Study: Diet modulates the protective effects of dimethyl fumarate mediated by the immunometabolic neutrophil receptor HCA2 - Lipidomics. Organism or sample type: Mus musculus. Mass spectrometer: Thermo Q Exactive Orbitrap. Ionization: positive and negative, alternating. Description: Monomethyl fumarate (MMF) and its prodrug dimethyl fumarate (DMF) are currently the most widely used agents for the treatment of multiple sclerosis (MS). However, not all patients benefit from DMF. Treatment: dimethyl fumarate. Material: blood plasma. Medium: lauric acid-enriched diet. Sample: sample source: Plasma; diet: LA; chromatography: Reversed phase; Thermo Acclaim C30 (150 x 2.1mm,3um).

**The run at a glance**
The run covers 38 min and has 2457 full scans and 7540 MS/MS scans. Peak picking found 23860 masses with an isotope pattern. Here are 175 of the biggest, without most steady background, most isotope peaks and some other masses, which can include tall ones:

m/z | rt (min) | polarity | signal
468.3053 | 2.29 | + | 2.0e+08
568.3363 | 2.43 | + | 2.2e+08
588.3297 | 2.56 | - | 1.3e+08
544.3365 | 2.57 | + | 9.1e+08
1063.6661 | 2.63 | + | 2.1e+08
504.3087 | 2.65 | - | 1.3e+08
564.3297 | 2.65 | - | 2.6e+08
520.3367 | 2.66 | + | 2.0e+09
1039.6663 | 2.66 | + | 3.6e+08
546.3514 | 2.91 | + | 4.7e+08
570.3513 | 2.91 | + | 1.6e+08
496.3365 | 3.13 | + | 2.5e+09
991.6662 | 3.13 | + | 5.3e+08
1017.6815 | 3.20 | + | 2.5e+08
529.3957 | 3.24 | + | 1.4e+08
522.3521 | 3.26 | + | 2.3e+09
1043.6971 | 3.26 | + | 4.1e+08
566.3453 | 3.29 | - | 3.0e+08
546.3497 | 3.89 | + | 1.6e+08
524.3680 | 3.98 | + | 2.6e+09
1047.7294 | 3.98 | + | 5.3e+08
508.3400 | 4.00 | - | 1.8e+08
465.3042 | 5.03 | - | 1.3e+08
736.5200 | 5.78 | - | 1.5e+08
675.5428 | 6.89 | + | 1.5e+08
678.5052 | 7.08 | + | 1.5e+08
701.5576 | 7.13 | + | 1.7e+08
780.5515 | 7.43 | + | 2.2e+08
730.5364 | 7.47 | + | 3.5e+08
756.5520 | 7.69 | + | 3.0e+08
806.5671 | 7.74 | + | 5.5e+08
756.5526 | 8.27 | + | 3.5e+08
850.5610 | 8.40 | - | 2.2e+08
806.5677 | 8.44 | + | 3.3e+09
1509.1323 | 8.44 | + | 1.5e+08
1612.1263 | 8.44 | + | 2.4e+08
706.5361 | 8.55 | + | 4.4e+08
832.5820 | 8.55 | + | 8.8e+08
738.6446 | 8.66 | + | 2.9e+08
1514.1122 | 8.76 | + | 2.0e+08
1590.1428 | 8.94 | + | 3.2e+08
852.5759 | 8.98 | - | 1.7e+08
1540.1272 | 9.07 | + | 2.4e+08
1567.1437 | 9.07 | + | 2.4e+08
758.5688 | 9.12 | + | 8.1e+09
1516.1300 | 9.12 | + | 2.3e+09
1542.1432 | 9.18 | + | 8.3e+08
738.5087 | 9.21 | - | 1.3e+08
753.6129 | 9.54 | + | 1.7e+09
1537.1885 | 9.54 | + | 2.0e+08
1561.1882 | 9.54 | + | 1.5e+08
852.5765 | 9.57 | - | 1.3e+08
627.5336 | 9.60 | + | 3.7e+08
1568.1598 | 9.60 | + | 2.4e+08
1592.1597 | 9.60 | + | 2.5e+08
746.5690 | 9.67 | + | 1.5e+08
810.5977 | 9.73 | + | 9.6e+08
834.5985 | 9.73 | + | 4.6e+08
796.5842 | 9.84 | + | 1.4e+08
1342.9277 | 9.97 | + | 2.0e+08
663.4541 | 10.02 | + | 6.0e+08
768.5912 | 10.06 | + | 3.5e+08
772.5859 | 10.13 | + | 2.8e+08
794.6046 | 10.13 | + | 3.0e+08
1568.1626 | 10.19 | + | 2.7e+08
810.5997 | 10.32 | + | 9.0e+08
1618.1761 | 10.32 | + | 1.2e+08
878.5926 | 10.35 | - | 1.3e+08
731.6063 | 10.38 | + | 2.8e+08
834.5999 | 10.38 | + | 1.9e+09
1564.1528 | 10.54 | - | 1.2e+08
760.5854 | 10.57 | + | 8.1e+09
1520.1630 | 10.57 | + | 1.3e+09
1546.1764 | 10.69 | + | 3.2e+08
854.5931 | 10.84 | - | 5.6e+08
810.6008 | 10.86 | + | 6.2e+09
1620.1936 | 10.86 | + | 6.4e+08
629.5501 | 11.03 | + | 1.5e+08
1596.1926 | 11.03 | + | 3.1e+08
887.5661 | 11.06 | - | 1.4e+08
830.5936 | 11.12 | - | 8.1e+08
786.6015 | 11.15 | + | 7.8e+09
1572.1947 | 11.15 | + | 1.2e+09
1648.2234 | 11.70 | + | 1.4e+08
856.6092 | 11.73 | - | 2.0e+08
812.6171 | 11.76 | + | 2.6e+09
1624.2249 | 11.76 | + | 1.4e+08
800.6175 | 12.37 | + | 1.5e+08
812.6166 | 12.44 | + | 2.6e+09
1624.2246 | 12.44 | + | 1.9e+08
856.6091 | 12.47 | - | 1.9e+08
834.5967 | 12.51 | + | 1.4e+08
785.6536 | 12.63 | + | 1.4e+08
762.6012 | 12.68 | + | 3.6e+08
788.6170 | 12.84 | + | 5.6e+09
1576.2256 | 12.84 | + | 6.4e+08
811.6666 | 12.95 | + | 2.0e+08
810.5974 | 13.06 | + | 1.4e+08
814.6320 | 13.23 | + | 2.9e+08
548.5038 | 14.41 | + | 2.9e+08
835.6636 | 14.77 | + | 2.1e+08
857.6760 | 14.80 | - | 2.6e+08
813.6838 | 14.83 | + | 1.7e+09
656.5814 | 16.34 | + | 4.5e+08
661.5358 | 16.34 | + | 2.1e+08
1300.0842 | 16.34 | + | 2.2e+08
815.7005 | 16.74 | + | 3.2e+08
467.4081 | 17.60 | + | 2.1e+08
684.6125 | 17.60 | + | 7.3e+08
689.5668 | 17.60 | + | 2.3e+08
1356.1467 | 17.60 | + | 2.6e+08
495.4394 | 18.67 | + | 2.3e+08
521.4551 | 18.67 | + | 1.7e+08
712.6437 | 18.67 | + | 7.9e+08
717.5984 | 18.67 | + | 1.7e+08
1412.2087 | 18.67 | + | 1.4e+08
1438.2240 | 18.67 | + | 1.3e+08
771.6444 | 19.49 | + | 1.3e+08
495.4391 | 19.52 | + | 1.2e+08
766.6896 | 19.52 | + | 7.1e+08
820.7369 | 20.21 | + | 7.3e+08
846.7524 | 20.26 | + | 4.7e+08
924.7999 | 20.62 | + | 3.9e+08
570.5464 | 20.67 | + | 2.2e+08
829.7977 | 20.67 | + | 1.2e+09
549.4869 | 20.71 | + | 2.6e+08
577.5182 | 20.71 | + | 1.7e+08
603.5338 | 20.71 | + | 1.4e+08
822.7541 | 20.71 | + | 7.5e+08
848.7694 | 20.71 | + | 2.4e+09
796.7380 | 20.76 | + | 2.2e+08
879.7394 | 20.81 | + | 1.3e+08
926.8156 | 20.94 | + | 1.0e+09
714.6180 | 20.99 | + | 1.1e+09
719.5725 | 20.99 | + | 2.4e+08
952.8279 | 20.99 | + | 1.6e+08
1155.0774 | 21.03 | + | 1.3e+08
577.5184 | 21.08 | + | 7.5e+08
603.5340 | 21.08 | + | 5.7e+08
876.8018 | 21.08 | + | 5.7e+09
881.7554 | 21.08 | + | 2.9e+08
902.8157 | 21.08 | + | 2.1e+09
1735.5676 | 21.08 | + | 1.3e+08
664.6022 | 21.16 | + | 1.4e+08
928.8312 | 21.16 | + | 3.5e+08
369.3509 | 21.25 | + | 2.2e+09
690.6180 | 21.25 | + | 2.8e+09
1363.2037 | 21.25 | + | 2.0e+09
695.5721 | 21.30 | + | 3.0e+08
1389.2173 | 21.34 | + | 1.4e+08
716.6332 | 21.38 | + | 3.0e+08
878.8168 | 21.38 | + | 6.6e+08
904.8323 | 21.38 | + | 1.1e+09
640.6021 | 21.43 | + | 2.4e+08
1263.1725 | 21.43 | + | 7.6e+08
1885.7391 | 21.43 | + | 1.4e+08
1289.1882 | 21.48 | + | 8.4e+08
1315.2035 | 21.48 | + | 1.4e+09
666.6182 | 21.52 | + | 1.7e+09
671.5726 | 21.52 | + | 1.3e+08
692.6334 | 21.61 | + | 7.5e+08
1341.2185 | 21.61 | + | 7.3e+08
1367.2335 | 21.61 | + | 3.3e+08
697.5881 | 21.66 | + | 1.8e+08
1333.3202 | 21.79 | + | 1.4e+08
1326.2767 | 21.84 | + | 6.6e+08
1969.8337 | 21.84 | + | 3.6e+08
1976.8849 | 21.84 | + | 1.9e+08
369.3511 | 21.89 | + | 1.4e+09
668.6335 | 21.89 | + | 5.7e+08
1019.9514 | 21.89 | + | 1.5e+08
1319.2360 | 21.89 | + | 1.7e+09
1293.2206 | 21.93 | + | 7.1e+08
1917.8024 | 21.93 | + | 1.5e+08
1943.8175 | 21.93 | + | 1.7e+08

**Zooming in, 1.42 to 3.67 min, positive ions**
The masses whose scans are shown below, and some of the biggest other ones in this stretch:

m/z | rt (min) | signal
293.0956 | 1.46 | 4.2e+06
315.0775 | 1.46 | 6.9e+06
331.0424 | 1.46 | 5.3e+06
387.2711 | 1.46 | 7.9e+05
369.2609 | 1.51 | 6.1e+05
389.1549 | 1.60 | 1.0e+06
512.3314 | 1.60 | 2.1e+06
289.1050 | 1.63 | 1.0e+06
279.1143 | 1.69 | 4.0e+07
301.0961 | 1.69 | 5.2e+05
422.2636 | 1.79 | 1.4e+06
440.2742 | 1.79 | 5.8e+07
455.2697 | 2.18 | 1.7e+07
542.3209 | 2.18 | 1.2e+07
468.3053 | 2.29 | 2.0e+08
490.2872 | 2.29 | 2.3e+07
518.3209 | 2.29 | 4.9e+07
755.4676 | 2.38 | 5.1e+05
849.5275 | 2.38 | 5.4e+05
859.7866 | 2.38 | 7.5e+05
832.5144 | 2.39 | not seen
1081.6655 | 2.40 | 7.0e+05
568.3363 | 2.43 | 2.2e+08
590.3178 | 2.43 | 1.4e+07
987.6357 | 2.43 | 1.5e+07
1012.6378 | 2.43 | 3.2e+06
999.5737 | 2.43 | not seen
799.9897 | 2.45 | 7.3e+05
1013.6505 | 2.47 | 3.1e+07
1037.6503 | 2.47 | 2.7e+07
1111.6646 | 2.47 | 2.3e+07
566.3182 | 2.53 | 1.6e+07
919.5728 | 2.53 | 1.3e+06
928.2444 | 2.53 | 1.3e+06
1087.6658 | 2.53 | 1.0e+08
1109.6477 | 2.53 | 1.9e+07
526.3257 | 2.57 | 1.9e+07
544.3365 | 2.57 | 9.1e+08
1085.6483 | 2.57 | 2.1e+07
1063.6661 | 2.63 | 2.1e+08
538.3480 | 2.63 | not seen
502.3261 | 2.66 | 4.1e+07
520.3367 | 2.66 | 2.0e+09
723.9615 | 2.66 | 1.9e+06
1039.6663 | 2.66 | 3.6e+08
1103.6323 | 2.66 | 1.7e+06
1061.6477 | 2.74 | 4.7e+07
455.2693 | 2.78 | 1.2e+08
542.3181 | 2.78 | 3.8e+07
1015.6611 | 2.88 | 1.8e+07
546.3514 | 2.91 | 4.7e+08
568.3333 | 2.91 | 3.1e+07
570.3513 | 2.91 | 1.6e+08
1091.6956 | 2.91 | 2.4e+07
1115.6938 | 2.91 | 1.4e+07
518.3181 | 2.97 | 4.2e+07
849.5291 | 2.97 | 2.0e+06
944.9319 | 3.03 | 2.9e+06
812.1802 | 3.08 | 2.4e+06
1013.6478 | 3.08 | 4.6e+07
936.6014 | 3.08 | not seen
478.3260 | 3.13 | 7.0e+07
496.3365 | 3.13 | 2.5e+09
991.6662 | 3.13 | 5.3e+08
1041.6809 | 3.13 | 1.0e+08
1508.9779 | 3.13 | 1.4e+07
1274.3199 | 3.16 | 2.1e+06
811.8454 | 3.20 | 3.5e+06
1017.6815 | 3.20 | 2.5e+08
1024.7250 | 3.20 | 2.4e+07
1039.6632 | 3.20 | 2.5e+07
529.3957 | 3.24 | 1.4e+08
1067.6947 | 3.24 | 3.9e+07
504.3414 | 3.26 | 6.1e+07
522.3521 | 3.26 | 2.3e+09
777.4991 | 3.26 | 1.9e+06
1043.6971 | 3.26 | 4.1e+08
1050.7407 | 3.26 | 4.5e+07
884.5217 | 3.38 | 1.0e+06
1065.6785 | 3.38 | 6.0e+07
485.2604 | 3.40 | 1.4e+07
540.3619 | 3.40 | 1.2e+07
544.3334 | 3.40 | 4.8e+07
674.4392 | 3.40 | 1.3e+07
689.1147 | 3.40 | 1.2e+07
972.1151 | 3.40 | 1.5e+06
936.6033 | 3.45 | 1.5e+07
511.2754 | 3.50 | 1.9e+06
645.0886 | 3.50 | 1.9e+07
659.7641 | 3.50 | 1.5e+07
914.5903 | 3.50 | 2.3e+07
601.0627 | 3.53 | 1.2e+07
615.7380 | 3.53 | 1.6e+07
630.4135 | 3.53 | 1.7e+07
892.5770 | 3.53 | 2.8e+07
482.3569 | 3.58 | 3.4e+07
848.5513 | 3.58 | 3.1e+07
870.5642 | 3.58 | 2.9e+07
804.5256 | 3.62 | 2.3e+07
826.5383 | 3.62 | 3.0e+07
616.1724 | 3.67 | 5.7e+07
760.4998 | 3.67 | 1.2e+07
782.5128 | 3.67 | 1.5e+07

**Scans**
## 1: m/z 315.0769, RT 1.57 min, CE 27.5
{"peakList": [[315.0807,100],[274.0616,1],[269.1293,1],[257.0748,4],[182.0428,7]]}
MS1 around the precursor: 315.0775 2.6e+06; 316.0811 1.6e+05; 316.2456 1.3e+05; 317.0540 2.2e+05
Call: [M+Na]+ of C10H16N2O8, probably EDTA, O=C(O)CN(CCN(CC(=O)O)CC(=O)O)CC(=O)O. (p = 0.86). Likely class: Carboxylic acids and derivatives.
Structure candidates for C10H16N2O8 [M+Na]+, most likely first: EDTA, O=C(O)CN(CCN(CC(=O)O)CC(=O)O)CC(=O)O (0.86); none of these (0.14)
Peaks: 315.0807 precursor; 257.0748 C8H14N2NaO6+; 182.0428 C6H9NNaO4+

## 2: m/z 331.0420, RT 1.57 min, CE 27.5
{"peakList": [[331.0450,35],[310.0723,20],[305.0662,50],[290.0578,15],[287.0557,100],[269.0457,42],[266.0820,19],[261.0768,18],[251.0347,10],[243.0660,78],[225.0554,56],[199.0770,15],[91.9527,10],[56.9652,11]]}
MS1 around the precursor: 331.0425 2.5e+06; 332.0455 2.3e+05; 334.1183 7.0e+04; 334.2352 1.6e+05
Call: Ranked ion formulas (unconfirmed): C16H11O8+ 0.08.

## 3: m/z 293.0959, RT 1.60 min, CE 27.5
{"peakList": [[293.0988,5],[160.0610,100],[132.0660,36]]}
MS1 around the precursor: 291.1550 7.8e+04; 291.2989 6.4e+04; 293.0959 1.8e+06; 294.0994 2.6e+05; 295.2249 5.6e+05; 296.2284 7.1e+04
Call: Appears at about the same time as scan 1, and together they fit one molecule, C10H16N2O8, as [M+Na]+ there and [M+H]+ here. [M+H]+, C10H16N2O8, O=C(O)CN(CCN(CC(=O)O)CC(=O)O)CC(=O)O, EDTA [level 2] No standard was run, so an isomer is possible. Class: Organic acids and derivatives / Carboxylic acids and derivatives.
Peaks: 293.0988 precursor; 160.0610 C6H10NO4+; 132.0660 C5H10NO3+

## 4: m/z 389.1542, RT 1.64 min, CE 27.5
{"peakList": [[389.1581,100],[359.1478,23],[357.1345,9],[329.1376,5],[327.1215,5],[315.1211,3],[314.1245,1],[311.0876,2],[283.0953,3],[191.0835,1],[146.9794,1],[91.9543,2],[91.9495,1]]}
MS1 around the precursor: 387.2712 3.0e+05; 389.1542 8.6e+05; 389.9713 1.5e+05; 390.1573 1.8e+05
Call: Best ion formula, uncertain: C19H26NaO7+. (p = 0.78).
Peaks: 389.1581 precursor; 359.1478 C18H24NaO6+; 357.1345 C18H22NaO6+; 329.1376 C17H22NaO5+

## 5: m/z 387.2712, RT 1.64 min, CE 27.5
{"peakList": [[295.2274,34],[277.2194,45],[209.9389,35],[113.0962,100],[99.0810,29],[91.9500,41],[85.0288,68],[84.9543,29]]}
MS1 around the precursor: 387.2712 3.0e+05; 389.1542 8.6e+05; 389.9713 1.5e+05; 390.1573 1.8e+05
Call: Best ion formula, uncertain: C21H39O6+. A better scan would help confirm this. (p = 0.90).
Peaks: 295.2274 C18H31O3+; 277.2194 C18H29O2+; 113.0962 C7H13O+; 99.0810 C6H11O+; 85.0288 C4H5O2+

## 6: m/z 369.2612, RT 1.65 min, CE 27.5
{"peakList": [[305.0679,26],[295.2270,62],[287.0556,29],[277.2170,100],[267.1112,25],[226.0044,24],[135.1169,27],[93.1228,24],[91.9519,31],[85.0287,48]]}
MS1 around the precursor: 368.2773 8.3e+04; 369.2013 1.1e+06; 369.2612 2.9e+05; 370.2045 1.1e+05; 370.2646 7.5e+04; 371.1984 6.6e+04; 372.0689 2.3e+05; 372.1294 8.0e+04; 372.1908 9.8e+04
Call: By mass alone: 85.0287 C4H5O2+. Ranked ion formulas (unconfirmed): C21H37O5+ 0.11. The spectrum may be mixed.

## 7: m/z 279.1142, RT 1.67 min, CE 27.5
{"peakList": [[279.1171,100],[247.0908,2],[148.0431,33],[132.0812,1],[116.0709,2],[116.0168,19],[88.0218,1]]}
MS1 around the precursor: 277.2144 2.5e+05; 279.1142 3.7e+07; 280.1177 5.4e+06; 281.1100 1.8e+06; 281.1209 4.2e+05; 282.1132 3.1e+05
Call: Best ion formula, uncertain: C14H19N2O2S+. (p = 0.74).
Peaks: 279.1171 precursor; 247.0908 C13H15N2OS+; 148.0431 C5H10NO2S+; 132.0812 C9H10N+; 116.0709 C5H10NO2+; 116.0168 C4H6NOS+; 88.0218 C3H6NS+

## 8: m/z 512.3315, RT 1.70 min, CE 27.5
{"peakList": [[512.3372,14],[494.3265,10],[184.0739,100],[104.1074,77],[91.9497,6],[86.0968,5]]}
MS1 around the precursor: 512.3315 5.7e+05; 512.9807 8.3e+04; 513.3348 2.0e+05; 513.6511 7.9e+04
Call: A weak lead: LPC 16:0;O, C24H50NO8P, [M+H]+. Another ion of the same compound would help confirm this. (p = 0.85).
Peaks: 512.3372 precursor; 494.3265 C24H49NO7P+; 184.0739 C5H15NO4P+; 104.1074 C5H14NO+; 86.0968 C5H12N+

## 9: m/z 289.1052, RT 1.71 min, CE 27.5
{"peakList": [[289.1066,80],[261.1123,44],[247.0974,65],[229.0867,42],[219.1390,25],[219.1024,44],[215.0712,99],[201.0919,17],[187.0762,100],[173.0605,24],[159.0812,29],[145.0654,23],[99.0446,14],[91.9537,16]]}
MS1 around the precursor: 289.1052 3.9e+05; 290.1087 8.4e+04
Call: Best ion formula, uncertain: C16H17O5+. (p = 0.78).
Peaks: 289.1066 precursor; 261.1123 C15H17O4+; 247.0974 C14H15O4+; 229.0867 C14H13O3+; 219.1024 C13H15O3+; 215.0712 C13H11O3+; 201.0919 C13H13O2+; 187.0762 C12H11O2+; 173.0605 C11H9O2+; 159.0812 C11H11O+; 145.0654 C10H9O+; 99.0446 C5H7O2+

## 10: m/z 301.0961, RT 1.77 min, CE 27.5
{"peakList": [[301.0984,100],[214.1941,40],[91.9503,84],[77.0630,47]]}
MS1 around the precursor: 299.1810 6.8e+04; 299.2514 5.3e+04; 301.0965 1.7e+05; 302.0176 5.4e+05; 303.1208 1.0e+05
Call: Best ion formula, uncertain: C14H18N2NaO2S+. Another ion of the same compound would help confirm this. Much of the strong signal is not assigned to this ion.

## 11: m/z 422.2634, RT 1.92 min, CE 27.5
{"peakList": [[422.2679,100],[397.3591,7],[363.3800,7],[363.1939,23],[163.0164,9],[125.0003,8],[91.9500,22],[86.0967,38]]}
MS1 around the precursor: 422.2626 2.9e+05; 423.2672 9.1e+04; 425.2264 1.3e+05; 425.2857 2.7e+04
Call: Neutral losses: C3H9N to 363.1939. By mass alone: 86.0967 C5H12N+.

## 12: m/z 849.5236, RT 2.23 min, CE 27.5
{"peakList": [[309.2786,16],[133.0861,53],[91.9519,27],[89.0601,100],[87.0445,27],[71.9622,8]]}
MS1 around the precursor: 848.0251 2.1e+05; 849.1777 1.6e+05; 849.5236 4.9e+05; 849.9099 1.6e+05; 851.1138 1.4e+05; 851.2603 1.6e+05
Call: By mass alone: 89.0601 C4H9O2+, 87.0445 C4H7O2+.

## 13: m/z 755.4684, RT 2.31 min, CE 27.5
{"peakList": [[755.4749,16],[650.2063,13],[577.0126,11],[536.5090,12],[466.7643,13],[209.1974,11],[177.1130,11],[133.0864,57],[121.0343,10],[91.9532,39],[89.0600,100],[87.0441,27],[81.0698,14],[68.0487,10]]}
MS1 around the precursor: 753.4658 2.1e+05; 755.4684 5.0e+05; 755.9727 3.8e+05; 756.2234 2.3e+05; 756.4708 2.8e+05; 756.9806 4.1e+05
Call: By mass alone: 89.0600 C4H9O2+, 87.0441 C4H7O2+.

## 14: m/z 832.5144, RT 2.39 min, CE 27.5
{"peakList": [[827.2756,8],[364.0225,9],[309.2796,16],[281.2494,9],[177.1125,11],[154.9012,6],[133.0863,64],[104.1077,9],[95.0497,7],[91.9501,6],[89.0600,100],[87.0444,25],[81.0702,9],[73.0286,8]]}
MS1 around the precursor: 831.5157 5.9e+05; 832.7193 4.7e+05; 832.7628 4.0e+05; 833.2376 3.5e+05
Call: By mass alone: 104.1077 C5H14NO+, 89.0600 C4H9O2+, 87.0444 C4H7O2+, 81.0702 C6H9+, 73.0286 C3H5O2+.

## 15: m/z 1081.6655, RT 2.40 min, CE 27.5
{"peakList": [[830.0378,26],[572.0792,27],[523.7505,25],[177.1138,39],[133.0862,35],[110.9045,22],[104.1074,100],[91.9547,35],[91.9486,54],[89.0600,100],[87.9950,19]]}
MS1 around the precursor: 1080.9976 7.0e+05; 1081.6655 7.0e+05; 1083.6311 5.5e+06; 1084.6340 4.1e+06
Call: By mass alone: 104.1074 C5H14NO+, 89.0600 C4H9O2+.

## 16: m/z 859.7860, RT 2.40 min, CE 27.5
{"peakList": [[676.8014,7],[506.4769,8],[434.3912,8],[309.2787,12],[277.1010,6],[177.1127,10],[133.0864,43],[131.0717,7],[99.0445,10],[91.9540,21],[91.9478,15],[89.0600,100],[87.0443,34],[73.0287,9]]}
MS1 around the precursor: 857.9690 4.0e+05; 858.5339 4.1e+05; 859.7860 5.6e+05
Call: By mass alone: 89.0600 C4H9O2+, 87.0443 C4H7O2+, 73.0287 C3H5O2+.

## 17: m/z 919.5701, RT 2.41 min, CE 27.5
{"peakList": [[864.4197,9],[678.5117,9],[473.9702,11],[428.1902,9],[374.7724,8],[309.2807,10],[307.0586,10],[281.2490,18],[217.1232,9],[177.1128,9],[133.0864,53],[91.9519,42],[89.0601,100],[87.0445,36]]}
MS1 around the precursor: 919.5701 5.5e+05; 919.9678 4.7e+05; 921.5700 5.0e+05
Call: By mass alone: 89.0601 C4H9O2+, 87.0445 C4H7O2+.

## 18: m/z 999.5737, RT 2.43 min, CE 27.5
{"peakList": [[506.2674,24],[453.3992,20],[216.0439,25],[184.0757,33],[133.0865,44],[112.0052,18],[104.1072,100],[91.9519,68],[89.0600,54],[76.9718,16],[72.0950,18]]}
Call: By mass alone: 104.1072 C5H14NO+, 89.0600 C4H9O2+.

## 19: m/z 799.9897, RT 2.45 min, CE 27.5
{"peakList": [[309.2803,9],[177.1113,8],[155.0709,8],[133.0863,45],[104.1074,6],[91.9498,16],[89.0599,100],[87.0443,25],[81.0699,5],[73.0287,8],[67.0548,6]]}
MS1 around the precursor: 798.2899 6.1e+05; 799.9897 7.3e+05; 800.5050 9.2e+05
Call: By mass alone: 104.1074 C5H14NO+, 89.0599 C4H9O2+, 87.0443 C4H7O2+, 73.0287 C3H5O2+, 67.0548 C5H7+.

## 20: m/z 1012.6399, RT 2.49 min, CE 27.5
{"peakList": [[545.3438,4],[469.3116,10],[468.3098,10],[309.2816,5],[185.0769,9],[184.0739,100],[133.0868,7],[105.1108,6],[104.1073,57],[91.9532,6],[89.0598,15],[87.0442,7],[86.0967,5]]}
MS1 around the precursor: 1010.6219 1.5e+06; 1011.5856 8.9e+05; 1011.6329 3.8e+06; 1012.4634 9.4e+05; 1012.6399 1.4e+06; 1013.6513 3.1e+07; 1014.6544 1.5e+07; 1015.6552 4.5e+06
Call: By mass alone: 104.1073 C5H14NO+, 89.0598 C4H9O2+, 87.0442 C4H7O2+, 86.0967 C5H12N+.

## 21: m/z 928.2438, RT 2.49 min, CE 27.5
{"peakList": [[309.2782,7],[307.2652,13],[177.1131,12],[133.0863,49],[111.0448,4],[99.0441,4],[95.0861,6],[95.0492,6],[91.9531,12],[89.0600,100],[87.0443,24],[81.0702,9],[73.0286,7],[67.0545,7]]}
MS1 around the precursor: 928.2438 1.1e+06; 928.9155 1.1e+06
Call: By mass alone: 95.0861 C7H11+, 89.0600 C4H9O2+, 87.0443 C4H7O2+, 81.0702 C6H9+, 73.0286 C3H5O2+, 67.0545 C5H7+.

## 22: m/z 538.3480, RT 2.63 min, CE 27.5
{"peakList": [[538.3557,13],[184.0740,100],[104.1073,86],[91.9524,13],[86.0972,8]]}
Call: By mass alone: 104.1073 C5H14NO+, 86.0972 C5H12N+. Ranked ion formulas (unconfirmed): C26H53NO8P+ 0.30.

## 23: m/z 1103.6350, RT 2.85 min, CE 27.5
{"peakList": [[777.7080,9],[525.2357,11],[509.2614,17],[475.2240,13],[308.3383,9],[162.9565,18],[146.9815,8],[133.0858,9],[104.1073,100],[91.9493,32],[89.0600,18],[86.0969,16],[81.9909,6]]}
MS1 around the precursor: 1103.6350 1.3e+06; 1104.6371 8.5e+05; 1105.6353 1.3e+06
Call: By mass alone: 104.1073 C5H14NO+, 89.0600 C4H9O2+, 86.0969 C5H12N+.

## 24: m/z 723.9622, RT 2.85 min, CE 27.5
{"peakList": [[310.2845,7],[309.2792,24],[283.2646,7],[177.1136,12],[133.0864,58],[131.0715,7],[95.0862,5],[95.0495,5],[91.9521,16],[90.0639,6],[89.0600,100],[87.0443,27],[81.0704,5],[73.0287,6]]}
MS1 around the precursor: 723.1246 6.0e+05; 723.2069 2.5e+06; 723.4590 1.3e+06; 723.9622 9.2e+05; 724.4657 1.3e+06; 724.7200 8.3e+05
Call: By mass alone: 95.0862 C7H11+, 89.0600 C4H9O2+, 87.0443 C4H7O2+, 81.0704 C6H9+, 73.0287 C3H5O2+.

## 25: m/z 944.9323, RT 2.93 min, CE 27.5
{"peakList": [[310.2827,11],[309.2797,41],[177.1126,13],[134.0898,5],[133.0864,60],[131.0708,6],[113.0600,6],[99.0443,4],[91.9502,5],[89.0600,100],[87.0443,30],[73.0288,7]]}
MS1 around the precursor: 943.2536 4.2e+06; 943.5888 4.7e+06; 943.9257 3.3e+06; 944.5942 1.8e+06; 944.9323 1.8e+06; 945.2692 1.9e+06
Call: By mass alone: 89.0600 C4H9O2+, 87.0443 C4H7O2+, 73.0288 C3H5O2+. The spectrum may be mixed.

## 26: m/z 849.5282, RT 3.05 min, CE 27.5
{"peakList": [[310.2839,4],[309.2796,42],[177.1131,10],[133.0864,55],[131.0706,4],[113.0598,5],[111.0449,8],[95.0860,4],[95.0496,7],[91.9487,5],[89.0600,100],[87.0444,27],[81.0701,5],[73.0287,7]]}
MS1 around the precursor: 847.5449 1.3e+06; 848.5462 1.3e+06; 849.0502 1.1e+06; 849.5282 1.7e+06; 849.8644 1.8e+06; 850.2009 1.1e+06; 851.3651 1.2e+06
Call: By mass alone: 89.0600 C4H9O2+, 87.0444 C4H7O2+, 81.0701 C6H9+, 73.0287 C3H5O2+. The spectrum may be mixed.

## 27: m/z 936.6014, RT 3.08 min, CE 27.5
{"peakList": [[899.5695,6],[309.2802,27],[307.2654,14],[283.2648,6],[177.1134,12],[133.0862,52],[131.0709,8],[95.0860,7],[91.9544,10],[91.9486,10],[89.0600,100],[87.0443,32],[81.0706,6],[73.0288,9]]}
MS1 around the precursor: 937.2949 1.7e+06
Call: By mass alone: 95.0860 C7H11+, 89.0600 C4H9O2+, 87.0443 C4H7O2+, 81.0706 C6H9+, 73.0288 C3H5O2+.

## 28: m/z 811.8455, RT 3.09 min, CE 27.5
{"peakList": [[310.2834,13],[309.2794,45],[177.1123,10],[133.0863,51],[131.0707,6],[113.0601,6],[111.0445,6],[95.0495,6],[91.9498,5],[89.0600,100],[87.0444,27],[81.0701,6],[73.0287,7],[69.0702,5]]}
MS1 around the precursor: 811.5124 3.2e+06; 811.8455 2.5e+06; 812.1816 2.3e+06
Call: By mass alone: 89.0600 C4H9O2+, 87.0444 C4H7O2+, 81.0701 C6H9+, 73.0287 C3H5O2+. The spectrum may be mixed.

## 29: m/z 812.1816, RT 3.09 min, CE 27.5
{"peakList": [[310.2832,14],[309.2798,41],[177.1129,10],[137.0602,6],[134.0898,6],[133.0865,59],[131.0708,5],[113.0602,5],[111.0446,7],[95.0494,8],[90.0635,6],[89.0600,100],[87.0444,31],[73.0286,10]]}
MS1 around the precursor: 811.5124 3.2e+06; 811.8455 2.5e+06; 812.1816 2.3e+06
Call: By mass alone: 89.0600 C4H9O2+, 87.0444 C4H7O2+, 73.0286 C3H5O2+. The spectrum may be mixed.

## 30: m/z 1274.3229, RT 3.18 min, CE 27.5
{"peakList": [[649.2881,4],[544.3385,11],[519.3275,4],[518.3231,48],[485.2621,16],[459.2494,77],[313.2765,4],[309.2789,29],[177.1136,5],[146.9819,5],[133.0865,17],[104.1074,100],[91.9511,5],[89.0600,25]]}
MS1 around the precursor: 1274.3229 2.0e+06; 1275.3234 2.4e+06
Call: By mass alone: 104.1074 C5H14NO+, 89.0600 C4H9O2+.

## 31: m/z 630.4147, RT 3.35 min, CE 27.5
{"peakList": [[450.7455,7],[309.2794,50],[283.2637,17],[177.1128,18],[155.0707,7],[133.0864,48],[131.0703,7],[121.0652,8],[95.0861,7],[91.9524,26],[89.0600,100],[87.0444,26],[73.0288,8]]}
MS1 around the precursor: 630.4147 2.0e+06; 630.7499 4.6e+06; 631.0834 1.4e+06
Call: Reads as multiply charged ion. Another ion of the same compound would help confirm this. (p = 0.90) The spectrum may be mixed.

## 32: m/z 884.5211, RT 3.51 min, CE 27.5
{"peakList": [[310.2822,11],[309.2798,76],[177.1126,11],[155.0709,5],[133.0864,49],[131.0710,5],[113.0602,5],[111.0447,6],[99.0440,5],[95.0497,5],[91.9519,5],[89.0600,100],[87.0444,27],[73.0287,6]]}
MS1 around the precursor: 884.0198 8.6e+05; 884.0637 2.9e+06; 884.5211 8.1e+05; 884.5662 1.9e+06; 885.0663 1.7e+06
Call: By mass alone: 89.0600 C4H9O2+, 87.0444 C4H7O2+, 73.0287 C3H5O2+. The spectrum may be mixed.

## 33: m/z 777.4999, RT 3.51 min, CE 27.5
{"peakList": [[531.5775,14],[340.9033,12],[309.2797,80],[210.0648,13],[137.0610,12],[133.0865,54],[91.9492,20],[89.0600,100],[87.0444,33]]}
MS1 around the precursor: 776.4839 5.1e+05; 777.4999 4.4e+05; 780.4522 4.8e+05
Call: Best ion formula, uncertain: C40H73O14+. (p = 0.51).
Structure candidates for C40H72O14 [M+H]+, most likely first: Roselipin 1B, CCC(C)CC(C)CC(C)C(OC1OC(CO)C(O)C(O)C1O)C(C)C=C(C)C(O)C(C)C=C(C)C(O)C(C)C=C(C)C(=O)OCC(O)C(O)C(O)CO (0.39); none of these (0.61)
Peaks: 309.2797 C20H37O2+; 137.0610 C8H9O2+; 133.0865 C6H13O3+; 89.0600 C4H9O2+; 87.0444 C4H7O2+

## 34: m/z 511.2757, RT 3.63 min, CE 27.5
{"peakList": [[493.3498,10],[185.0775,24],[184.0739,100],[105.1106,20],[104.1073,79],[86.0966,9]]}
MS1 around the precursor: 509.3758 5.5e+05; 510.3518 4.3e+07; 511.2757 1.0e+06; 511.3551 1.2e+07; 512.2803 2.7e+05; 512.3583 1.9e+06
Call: By mass alone: 104.1073 C5H14NO+, 86.0966 C5H12N+. The spectrum may be mixed.

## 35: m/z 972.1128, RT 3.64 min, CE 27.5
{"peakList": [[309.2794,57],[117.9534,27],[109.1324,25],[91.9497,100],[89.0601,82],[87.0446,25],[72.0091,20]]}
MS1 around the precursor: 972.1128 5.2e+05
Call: By mass alone: 89.0601 C4H9O2+, 87.0446 C4H7O2+, 72.0091 C2H2NO2+.

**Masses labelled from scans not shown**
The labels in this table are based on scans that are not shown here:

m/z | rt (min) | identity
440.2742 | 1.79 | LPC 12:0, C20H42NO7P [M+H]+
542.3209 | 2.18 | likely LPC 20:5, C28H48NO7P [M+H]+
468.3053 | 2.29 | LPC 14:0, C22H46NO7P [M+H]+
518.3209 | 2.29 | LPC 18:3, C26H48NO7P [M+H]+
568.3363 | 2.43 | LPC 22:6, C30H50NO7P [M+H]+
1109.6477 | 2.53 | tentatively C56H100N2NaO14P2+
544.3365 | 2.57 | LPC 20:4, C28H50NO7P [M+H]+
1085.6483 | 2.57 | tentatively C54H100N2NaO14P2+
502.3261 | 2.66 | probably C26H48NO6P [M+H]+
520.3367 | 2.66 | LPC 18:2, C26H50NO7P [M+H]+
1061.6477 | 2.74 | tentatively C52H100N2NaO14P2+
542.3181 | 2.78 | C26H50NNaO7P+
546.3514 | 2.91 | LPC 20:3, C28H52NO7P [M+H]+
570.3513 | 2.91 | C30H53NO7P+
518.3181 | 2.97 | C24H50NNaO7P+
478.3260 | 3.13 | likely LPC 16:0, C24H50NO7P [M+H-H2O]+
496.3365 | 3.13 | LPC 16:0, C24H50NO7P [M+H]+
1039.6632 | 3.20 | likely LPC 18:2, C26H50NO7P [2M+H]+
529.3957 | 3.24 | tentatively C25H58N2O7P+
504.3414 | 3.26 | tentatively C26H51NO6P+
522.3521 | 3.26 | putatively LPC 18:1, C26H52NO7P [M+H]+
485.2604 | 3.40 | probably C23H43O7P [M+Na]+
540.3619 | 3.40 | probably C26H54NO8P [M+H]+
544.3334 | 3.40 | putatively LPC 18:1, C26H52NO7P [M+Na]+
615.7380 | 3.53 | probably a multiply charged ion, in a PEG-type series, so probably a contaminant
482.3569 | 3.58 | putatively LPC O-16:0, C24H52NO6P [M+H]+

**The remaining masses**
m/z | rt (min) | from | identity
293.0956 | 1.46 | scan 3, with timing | probably [M+H]+ of the molecule that gives 315.0775 (likely EDTA), usually a lab contaminant
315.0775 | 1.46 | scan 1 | likely EDTA, C10H16N2O8 [M+Na]+, usually a lab contaminant
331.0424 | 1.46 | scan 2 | unknown
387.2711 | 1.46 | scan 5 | tentatively C21H39O6+
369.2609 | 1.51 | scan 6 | unknown
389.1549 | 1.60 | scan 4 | tentatively C19H26NaO7+
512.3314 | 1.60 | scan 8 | tentatively LPC 16:0;O, C24H50NO8P [M+H]+
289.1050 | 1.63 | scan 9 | tentatively C16H17O5+
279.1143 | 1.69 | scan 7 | tentatively C14H19N2O2S+
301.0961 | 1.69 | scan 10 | tentatively C14H18N2NaO2S+ (the spectrum may be mixed)
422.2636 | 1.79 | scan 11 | unknown
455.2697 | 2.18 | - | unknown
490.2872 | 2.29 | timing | probably [M+Na]+ of the molecule that gives 468.3053 (LPC 14:0)
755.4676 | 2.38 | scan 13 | unknown
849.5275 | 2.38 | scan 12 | unknown
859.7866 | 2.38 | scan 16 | unknown
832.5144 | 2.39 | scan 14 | unknown
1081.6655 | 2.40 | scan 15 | unknown
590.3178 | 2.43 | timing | probably [M+Na]+ of the molecule that gives 568.3363 (LPC 22:6)
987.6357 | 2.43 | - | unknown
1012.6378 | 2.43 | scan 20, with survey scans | probably an isotope peak of 1011.6340
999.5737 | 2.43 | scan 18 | unknown
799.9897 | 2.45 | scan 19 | unknown
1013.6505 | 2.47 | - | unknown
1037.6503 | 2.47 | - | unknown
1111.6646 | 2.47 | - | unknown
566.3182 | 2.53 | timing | probably [M+Na]+ of the molecule that gives 544.3365 (LPC 20:4)
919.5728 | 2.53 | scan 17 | unknown
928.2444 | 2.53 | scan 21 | unknown
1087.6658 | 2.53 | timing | probably [2M+H]+ of the molecule that gives 544.3365 (LPC 20:4)
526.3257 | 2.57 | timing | probably [M+H-H2O]+ of the molecule that gives 544.3365 (LPC 20:4)
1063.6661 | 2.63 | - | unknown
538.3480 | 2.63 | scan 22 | unknown
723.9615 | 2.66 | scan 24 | unknown
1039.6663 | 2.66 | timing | probably [2M+H]+ of the molecule that gives 520.3367 (LPC 18:2)
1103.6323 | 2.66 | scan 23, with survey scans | probably an isotope peak of 1101.6191
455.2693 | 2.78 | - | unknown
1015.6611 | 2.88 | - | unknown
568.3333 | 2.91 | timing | probably [M+Na]+ of the molecule that gives 546.3514 (LPC 20:3)
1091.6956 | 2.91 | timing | probably [2M+H]+ of the molecule that gives 546.3514 (LPC 20:3)
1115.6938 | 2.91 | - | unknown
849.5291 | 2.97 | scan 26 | unknown
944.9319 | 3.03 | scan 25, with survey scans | probably an isotope peak of 944.5962
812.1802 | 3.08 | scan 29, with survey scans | probably an isotope peak of 811.1773
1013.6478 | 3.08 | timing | probably [2M+Na]+ of the molecule that gives 496.3365 (LPC 16:0)
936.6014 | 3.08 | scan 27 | unknown
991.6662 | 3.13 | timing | probably [2M+H]+ of the molecule that gives 496.3365 (LPC 16:0)
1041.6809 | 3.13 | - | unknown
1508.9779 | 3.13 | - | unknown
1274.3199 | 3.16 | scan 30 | unknown
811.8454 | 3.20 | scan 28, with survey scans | probably an isotope peak of 811.1773
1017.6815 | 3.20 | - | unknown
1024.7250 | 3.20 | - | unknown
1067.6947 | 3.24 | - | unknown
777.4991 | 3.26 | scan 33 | tentatively C40H73O14+
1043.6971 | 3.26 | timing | probably [2M+H]+ of the molecule that gives 522.3521 (putatively LPC 18:1)
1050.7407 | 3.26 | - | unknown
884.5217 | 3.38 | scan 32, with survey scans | probably an isotope peak of 884.0208
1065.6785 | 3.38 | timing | probably [2M+Na]+ of the molecule that gives 544.3334 (putatively LPC 18:1)
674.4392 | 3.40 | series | probably an ethoxylated polymer, in a series with steps of C2H4O
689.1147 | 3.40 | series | probably an ethoxylated polymer, in a series with steps of C2H4O
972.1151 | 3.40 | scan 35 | unknown
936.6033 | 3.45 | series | probably an ethoxylated polymer, in a series with steps of C2H4O
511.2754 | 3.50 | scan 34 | unknown
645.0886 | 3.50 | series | probably an ethoxylated polymer, in a series with steps of C2H4O
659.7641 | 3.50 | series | probably an ethoxylated polymer, in a series with steps of C2H4O
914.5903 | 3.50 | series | probably an ethoxylated polymer, in a series with steps of C2H4O
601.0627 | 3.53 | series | probably an ethoxylated polymer, in a series with steps of C2H4O
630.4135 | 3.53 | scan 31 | probably a multiply charged ion, in a PEG-type series, so probably a contaminant
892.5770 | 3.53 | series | probably an ethoxylated polymer, in a series with steps of C2H4O
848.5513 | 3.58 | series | probably an ethoxylated polymer, in a series with steps of C2H4O
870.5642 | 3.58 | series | probably an ethoxylated polymer, in a series with steps of C2H4O
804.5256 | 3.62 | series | probably an ethoxylated polymer, in a series with steps of C2H4O
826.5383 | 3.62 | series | probably an ethoxylated polymer, in a series with steps of C2H4O
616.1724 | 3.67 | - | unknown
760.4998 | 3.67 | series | probably an ethoxylated polymer, in a series with steps of C2H4O
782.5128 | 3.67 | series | probably an ethoxylated polymer, in a series with steps of C2H4O

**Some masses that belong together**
- At 1.46 min, 2 masses probably come from one molecule, likely EDTA (C10H16N2O8), usually a lab contaminant: 315.0775 [M+Na]+ and 293.0956 [M+H]+.
- At 2.29 min, 2 masses probably come from one molecule, LPC 14:0 (C22H46NO7P): 468.3053 [M+H]+ and 490.2872 [M+Na]+.
- At 2.43 min, 2 masses probably come from one molecule, LPC 22:6 (C30H50NO7P): 568.3363 [M+H]+ and 590.3178 [M+Na]+.
- At 2.57 min, 4 masses probably come from one molecule, LPC 20:4 (C28H50NO7P): 544.3365 [M+H]+, 566.3182 [M+Na]+, 526.3257 [M+H-H2O]+ and 1087.6658 [2M+H]+.
- At 2.66 min, 2 masses probably come from one molecule, LPC 18:2 (C26H50NO7P): 520.3367 [M+H]+ and 1039.6663 [2M+H]+.
- At 2.91 min, 3 masses probably come from one molecule, LPC 20:3 (C28H52NO7P): 546.3514 [M+H]+, 568.3333 [M+Na]+ and 1091.6956 [2M+H]+.
- At 3.13 min, 3 masses probably come from one molecule, LPC 16:0 (C24H50NO7P): 496.3365 [M+H]+, 991.6662 [2M+H]+ and 1013.6478 [2M+Na]+.
- At 3.26 min, 2 masses probably come from one molecule, putatively LPC 18:1 (C26H52NO7P): 522.3521 [M+H]+ and 1043.6971 [2M+H]+.
- At 3.40 min, 2 masses probably come from one molecule, putatively LPC 18:1 (C26H52NO7P): 544.3334 [M+Na]+ and 1065.6785 [2M+Na]+.